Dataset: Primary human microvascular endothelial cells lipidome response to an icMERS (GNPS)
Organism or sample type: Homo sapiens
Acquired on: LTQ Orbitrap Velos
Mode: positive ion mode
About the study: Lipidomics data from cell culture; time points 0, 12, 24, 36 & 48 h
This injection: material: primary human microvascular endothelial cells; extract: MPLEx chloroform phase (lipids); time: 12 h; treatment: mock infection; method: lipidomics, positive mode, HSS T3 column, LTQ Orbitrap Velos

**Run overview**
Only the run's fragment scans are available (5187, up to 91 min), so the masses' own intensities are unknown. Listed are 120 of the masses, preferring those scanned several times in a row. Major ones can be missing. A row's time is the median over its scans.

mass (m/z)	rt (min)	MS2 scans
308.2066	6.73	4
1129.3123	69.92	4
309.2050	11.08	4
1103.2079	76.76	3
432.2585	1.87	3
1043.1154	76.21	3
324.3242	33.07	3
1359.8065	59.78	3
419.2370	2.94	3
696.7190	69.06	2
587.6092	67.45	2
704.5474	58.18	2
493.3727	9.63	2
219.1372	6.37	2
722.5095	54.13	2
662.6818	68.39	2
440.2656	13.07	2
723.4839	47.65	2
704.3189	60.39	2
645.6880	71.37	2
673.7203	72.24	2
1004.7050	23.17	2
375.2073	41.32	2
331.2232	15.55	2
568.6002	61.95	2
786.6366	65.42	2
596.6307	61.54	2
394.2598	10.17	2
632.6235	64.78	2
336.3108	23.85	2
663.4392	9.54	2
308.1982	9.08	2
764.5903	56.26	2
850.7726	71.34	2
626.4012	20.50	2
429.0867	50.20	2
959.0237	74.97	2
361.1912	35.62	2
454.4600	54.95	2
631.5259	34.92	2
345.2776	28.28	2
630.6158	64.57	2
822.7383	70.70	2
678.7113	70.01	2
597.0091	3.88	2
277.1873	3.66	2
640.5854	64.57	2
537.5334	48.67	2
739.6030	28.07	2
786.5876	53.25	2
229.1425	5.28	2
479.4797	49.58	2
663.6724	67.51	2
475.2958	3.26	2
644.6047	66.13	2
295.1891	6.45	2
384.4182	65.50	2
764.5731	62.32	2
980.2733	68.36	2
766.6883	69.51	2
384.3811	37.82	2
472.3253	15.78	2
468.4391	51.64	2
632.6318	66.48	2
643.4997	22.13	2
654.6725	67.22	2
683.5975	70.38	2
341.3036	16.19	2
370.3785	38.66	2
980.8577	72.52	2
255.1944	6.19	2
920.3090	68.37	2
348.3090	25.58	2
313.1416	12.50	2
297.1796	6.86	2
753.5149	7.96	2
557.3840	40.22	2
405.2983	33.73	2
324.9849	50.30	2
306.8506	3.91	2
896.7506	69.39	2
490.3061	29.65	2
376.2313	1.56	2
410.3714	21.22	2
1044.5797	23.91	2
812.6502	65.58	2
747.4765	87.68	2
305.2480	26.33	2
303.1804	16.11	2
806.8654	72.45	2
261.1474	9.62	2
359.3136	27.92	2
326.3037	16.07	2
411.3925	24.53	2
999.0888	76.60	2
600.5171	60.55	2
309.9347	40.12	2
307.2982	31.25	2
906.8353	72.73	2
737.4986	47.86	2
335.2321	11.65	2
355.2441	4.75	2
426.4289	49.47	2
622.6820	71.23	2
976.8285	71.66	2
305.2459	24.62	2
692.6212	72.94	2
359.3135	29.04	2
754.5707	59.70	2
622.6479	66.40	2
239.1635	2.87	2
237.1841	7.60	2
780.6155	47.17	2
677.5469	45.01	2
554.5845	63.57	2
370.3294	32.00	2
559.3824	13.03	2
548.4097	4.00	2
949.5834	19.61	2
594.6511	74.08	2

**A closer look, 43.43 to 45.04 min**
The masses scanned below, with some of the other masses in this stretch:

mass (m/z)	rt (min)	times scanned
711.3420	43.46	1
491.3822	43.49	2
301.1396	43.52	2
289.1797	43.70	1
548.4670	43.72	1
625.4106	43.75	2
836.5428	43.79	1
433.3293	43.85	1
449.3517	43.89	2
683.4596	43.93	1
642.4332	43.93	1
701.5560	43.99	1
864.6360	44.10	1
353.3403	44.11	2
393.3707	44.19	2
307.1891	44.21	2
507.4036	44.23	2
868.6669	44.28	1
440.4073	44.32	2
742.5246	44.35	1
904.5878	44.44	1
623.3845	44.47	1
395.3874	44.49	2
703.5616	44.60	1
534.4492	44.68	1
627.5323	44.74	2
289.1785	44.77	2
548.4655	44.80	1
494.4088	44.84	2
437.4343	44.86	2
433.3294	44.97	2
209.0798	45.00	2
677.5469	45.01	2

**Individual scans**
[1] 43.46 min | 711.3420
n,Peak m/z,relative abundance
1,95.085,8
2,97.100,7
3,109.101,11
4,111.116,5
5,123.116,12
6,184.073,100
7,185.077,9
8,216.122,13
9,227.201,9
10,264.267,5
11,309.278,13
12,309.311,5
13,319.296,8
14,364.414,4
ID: By mass alone: 123.116 C9H15+, 109.101 C8H13+, 97.100 C7H13+, 95.085 C7H11+.

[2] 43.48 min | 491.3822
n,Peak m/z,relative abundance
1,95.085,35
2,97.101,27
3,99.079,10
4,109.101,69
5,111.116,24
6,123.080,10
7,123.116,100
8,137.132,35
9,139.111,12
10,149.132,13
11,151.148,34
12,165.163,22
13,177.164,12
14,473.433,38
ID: By mass alone: 165.163 C12H21+, 151.148 C11H19+, 149.132 C11H17+, 139.111 C9H15O+, 137.132 C10H17+, 123.116 C9H15+, 123.080 C8H11O+, 111.116 C8H15+, 109.101 C8H13+, 97.101 C7H13+, 95.085 C7H11+.

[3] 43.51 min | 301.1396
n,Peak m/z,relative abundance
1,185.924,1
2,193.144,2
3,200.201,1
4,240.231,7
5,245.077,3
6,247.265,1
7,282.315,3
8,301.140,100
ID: Best ion formula, uncertain: C16H22NaO4+. This scan alone may not settle the call.

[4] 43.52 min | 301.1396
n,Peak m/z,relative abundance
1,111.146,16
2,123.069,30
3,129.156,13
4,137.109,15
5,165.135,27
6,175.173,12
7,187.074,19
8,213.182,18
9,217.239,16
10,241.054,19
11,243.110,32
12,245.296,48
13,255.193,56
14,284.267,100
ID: Best ion formula, uncertain: C16H22NaO4+. This scan alone may not settle the call.

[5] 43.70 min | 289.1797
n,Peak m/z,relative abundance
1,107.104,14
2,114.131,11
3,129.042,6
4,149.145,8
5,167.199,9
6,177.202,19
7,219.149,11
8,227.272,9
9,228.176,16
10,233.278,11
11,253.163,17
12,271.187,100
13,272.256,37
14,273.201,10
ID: Best ion formula, uncertain: C18H25O3+. This scan alone may not settle the call. Much of the strong signal is not assigned to this ion.

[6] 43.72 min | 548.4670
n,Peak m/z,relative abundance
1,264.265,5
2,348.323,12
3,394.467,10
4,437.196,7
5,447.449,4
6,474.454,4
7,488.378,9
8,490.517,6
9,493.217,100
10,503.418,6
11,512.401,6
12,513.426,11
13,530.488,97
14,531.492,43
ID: Best ion formula, uncertain: C34H62NO4+. This scan alone may not settle the call. Much of the strong signal is not assigned to this ion.

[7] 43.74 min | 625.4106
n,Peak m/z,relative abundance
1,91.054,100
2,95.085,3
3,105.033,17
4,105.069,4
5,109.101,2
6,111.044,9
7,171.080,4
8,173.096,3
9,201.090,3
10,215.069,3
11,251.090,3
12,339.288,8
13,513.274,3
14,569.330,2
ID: By mass alone: 111.044 C6H7O2+, 91.054 C7H7+. Possible markers: 91.054 (benzyl or tropylium). Candidate ion formulas, none certain: C31H61O12+ 0.18.

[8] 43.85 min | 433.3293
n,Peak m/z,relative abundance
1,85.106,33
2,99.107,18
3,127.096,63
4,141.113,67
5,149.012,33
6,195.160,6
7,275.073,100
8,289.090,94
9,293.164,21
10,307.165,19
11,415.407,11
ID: Best ion formula, uncertain: C27H45O4+. This scan alone may not settle the call. Much of the strong signal is not assigned to this ion.

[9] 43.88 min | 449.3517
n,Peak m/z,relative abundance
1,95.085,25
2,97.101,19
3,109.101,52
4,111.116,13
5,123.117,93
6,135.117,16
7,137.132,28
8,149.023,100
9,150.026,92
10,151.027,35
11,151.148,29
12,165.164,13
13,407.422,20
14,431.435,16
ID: By mass alone: 165.164 C12H21+, 151.148 C11H19+, 137.132 C10H17+, 135.117 C10H15+, 123.117 C9H15+, 111.116 C8H15+, 109.101 C8H13+, 97.101 C7H13+, 95.085 C7H11+.

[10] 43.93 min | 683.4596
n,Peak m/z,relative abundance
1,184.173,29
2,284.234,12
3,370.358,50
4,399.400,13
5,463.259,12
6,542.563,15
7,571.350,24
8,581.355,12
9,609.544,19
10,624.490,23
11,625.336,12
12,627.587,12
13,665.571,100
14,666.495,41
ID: The ion is C40H63N2O7+. This ion alone may not settle the call.

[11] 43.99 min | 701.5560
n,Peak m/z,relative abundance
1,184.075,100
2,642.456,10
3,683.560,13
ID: Ion C39H78N2O6P+, likely [M+H]+ of C39H77N2O6P; structure open. Estimated probability 0.94. Class: Sphingolipids.
Peak assignments:
  184.075 C12H10NO+

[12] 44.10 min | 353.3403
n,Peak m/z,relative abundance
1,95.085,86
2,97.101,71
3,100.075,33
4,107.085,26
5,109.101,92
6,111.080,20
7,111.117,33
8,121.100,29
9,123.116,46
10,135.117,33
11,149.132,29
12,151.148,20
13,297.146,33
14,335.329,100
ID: Ion C23H45O2+, likely [M+H]+ of C23H44O2; structure open. Estimated probability 0.87.
Peak assignments:
  335.329 C23H43O+ (loss of H2O)
  151.148 C11H19+
  149.132 C11H17+
  135.117 C10H15+
  123.116 C9H15+
  121.100 C9H13+
  111.117 C8H15+
  111.080 C7H11O+
  109.101 C8H13+
  107.085 C8H11+
  97.101 C7H13+
  95.085 C7H11+

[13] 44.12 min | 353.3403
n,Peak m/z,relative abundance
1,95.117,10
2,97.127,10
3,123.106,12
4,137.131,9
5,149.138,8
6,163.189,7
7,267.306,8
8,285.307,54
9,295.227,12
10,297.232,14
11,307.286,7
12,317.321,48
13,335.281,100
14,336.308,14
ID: The ion is C23H45O2+. This scan alone may not settle the call.

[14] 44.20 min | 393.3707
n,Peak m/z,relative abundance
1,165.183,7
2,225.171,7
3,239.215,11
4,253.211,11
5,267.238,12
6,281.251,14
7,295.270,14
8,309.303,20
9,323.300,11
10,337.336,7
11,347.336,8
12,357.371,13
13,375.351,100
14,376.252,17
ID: Best ion formula, uncertain: C26H49O2+. This scan alone may not settle the call. Much of the strong signal is not assigned to this ion.

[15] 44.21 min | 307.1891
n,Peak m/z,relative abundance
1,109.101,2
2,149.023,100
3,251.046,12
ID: Ion C18H27O4+, likely [M+H]+ of C18H26O4; structure open. Estimated probability 1.00. Class: Benzene and substituted derivatives.
Peak assignments:
  149.023 C8H5O3+

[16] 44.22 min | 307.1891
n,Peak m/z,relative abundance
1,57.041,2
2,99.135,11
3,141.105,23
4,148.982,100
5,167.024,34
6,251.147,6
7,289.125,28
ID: The ion is C18H27O4+. This scan alone may not settle the call. Much of the strong signal is not assigned to this ion.

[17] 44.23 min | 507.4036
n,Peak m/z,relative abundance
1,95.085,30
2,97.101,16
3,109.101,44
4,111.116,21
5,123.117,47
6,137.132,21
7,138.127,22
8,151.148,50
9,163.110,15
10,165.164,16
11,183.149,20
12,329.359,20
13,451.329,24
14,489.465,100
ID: By mass alone: 165.164 C12H21+, 151.148 C11H19+, 138.127 C9H16N+, 137.132 C10H17+, 123.117 C9H15+, 111.116 C8H15+, 109.101 C8H13+, 97.101 C7H13+, 95.085 C7H11+.

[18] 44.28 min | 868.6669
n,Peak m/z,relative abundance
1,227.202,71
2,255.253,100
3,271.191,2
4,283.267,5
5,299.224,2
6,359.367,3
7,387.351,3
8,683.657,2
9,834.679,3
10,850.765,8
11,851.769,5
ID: The ion is C46H94NO13+. This scan alone may not settle the call. Much of the strong signal is not assigned to this ion.

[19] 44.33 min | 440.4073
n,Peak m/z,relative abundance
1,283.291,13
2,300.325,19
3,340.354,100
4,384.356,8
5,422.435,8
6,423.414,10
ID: Best ion formula, uncertain: C27H54NO3+. This scan alone may not settle the call.

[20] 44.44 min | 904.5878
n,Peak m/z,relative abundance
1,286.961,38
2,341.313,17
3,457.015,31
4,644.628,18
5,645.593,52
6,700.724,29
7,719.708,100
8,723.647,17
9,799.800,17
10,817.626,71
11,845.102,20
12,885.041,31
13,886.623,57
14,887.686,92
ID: Best ion formula, uncertain: C47H87NO13P+.

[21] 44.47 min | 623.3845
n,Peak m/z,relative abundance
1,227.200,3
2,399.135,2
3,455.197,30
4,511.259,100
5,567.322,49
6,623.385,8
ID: Neutral losses: C4H8 to 567.322. Candidate ion formulas, none certain: C45H51O2+ 0.37.

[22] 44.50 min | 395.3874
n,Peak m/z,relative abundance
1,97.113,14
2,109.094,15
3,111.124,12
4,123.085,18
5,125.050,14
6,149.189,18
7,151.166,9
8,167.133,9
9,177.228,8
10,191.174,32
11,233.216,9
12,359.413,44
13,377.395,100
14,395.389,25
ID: The ion is C26H51O2+. This scan alone may not settle the call. Much of the strong signal is not assigned to this ion.

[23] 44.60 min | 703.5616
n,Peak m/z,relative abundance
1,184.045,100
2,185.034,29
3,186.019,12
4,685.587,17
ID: Best ion formula, uncertain: C39H78N2O6P+. What was isolated is the M+2 isotope of that ion.

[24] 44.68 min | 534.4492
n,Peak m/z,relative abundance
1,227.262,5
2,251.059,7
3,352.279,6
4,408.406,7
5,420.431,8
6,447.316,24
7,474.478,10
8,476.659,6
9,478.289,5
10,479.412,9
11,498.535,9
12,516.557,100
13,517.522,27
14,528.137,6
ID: Best ion formula, uncertain: C33H60NO4+. This scan alone may not settle the call. Much of the strong signal is not assigned to this ion.

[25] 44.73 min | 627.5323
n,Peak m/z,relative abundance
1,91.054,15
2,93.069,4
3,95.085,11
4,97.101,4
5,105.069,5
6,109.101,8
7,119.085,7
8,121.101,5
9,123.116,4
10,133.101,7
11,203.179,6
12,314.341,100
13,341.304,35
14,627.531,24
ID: Best ion formula, uncertain: C41H71O4+. Much of the strong signal is not assigned to this ion.

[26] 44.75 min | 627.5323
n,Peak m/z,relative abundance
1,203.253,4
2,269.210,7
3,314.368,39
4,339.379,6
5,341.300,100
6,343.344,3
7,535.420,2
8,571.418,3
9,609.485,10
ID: Best ion formula, uncertain: C41H71O4+. Much of the strong signal is not assigned to this ion.

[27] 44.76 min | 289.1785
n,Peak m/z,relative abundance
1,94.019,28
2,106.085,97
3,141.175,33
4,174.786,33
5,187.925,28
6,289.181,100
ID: Best ion formula, uncertain: C18H25O3+. This ion alone may not settle the call.

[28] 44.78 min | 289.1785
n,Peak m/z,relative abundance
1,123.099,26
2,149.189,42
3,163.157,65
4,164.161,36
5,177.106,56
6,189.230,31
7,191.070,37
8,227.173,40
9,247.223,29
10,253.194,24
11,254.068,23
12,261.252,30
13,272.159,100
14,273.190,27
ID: Best ion formula, uncertain: C18H25O3+. This scan alone may not settle the call. Much of the strong signal is not assigned to this ion.

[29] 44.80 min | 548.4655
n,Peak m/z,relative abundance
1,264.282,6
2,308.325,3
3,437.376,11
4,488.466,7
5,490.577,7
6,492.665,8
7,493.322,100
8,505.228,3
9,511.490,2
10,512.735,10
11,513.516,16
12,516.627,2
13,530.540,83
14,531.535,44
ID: Best ion formula, uncertain: C34H62NO4+. This scan alone may not settle the call. Much of the strong signal is not assigned to this ion.

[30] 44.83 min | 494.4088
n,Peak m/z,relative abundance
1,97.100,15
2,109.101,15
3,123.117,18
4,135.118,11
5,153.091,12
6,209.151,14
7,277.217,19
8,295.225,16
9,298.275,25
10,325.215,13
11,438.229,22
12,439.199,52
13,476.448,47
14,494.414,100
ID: By mass alone: 153.091 C9H13O2+, 123.117 C9H15+, 109.101 C8H13+, 97.100 C7H13+.

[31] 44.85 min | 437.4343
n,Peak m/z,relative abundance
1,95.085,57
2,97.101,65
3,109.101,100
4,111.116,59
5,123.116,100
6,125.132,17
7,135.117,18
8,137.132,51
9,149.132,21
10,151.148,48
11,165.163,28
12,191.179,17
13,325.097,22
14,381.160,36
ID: Ion C29H57O2+, likely [M+H]+ of C29H56O2; structure open. Estimated probability 0.84.
Peak assignments:
  191.179 C14H23+
  165.163 C12H21+
  151.148 C11H19+
  149.132 C11H17+
  137.132 C10H17+
  135.117 C10H15+
  125.132 C9H17+
  123.116 C9H15+
  111.116 C8H15+
  109.101 C8H13+
  97.101 C7H13+
  95.085 C7H11+

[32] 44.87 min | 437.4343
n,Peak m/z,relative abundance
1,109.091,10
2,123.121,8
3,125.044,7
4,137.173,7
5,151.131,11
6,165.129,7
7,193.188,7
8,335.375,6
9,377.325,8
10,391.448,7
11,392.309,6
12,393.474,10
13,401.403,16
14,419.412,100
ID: The ion is C29H57O2+. This scan alone may not settle the call. Much of the strong signal is not assigned to this ion.

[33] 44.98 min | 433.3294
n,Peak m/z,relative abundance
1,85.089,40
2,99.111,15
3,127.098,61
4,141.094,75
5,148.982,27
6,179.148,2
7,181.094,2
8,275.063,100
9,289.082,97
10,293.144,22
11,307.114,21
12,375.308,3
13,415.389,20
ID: The ion is C27H45O4+. This scan alone may not settle the call. Much of the strong signal is not assigned to this ion.

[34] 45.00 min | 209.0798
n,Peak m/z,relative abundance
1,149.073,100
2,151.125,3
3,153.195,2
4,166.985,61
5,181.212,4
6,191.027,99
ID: Best ion formula, uncertain: C11H13O4+. This scan alone may not settle the call. Much of the strong signal is not assigned to this ion.

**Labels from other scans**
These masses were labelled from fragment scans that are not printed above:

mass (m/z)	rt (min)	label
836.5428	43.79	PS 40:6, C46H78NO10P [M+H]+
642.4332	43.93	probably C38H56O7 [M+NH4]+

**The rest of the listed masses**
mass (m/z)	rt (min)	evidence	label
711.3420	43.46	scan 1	unlabelled
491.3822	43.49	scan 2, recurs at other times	unlabelled (perhaps background, or a peak's tail)
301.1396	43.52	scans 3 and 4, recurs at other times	tentatively C16H22NaO4+ (perhaps background, or a peak's tail)
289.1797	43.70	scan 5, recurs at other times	tentatively C18H25O3+ (the spectrum may be mixed) (perhaps background, or a peak's tail)
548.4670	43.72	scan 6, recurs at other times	tentatively C34H62NO4+ (the spectrum may be mixed) (perhaps background, or a peak's tail)
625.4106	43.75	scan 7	unlabelled
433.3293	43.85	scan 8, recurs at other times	tentatively C27H45O4+ (the spectrum may be mixed) (perhaps background, or a peak's tail)
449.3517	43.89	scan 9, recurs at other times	unlabelled (perhaps background, or a peak's tail)
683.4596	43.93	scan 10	probably C40H63N2O7+
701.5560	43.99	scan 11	probably C39H77N2O6P [M+H]+
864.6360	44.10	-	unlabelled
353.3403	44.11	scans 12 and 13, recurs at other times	probably C23H44O2 [M+H]+ (perhaps background, or a peak's tail)
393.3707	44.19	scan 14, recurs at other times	tentatively C26H49O2+ (the spectrum may be mixed) (perhaps background, or a peak's tail)
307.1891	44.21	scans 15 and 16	probably C18H26O4 [M+H]+
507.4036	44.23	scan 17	unlabelled
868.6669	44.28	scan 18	probably C46H94NO13+ (the spectrum may be mixed)
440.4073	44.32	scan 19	tentatively C27H54NO3+
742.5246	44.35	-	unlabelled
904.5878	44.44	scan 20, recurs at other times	tentatively C47H87NO13P+ (perhaps background, or a peak's tail)
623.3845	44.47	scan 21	unlabelled
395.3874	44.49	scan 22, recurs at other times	probably C26H51O2+ (the spectrum may be mixed) (perhaps background, or a peak's tail)
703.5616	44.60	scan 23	perhaps an isotope peak of C39H78N2O6P+
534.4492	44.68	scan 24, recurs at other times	tentatively C33H60NO4+ (the spectrum may be mixed) (perhaps background, or a peak's tail)
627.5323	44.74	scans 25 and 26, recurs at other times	tentatively C41H71O4+ (the spectrum may be mixed) (perhaps background, or a peak's tail)
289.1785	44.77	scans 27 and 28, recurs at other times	tentatively C18H25O3+ (perhaps background, or a peak's tail)
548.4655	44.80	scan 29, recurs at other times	tentatively C34H62NO4+ (the spectrum may be mixed) (perhaps background, or a peak's tail)
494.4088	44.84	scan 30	unlabelled
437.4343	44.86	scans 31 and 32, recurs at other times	probably C29H56O2 [M+H]+ (perhaps background, or a peak's tail)
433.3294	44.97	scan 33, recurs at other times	probably C27H45O4+ (the spectrum may be mixed) (perhaps background, or a peak's tail)
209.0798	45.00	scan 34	tentatively C11H13O4+ (the spectrum may be mixed)
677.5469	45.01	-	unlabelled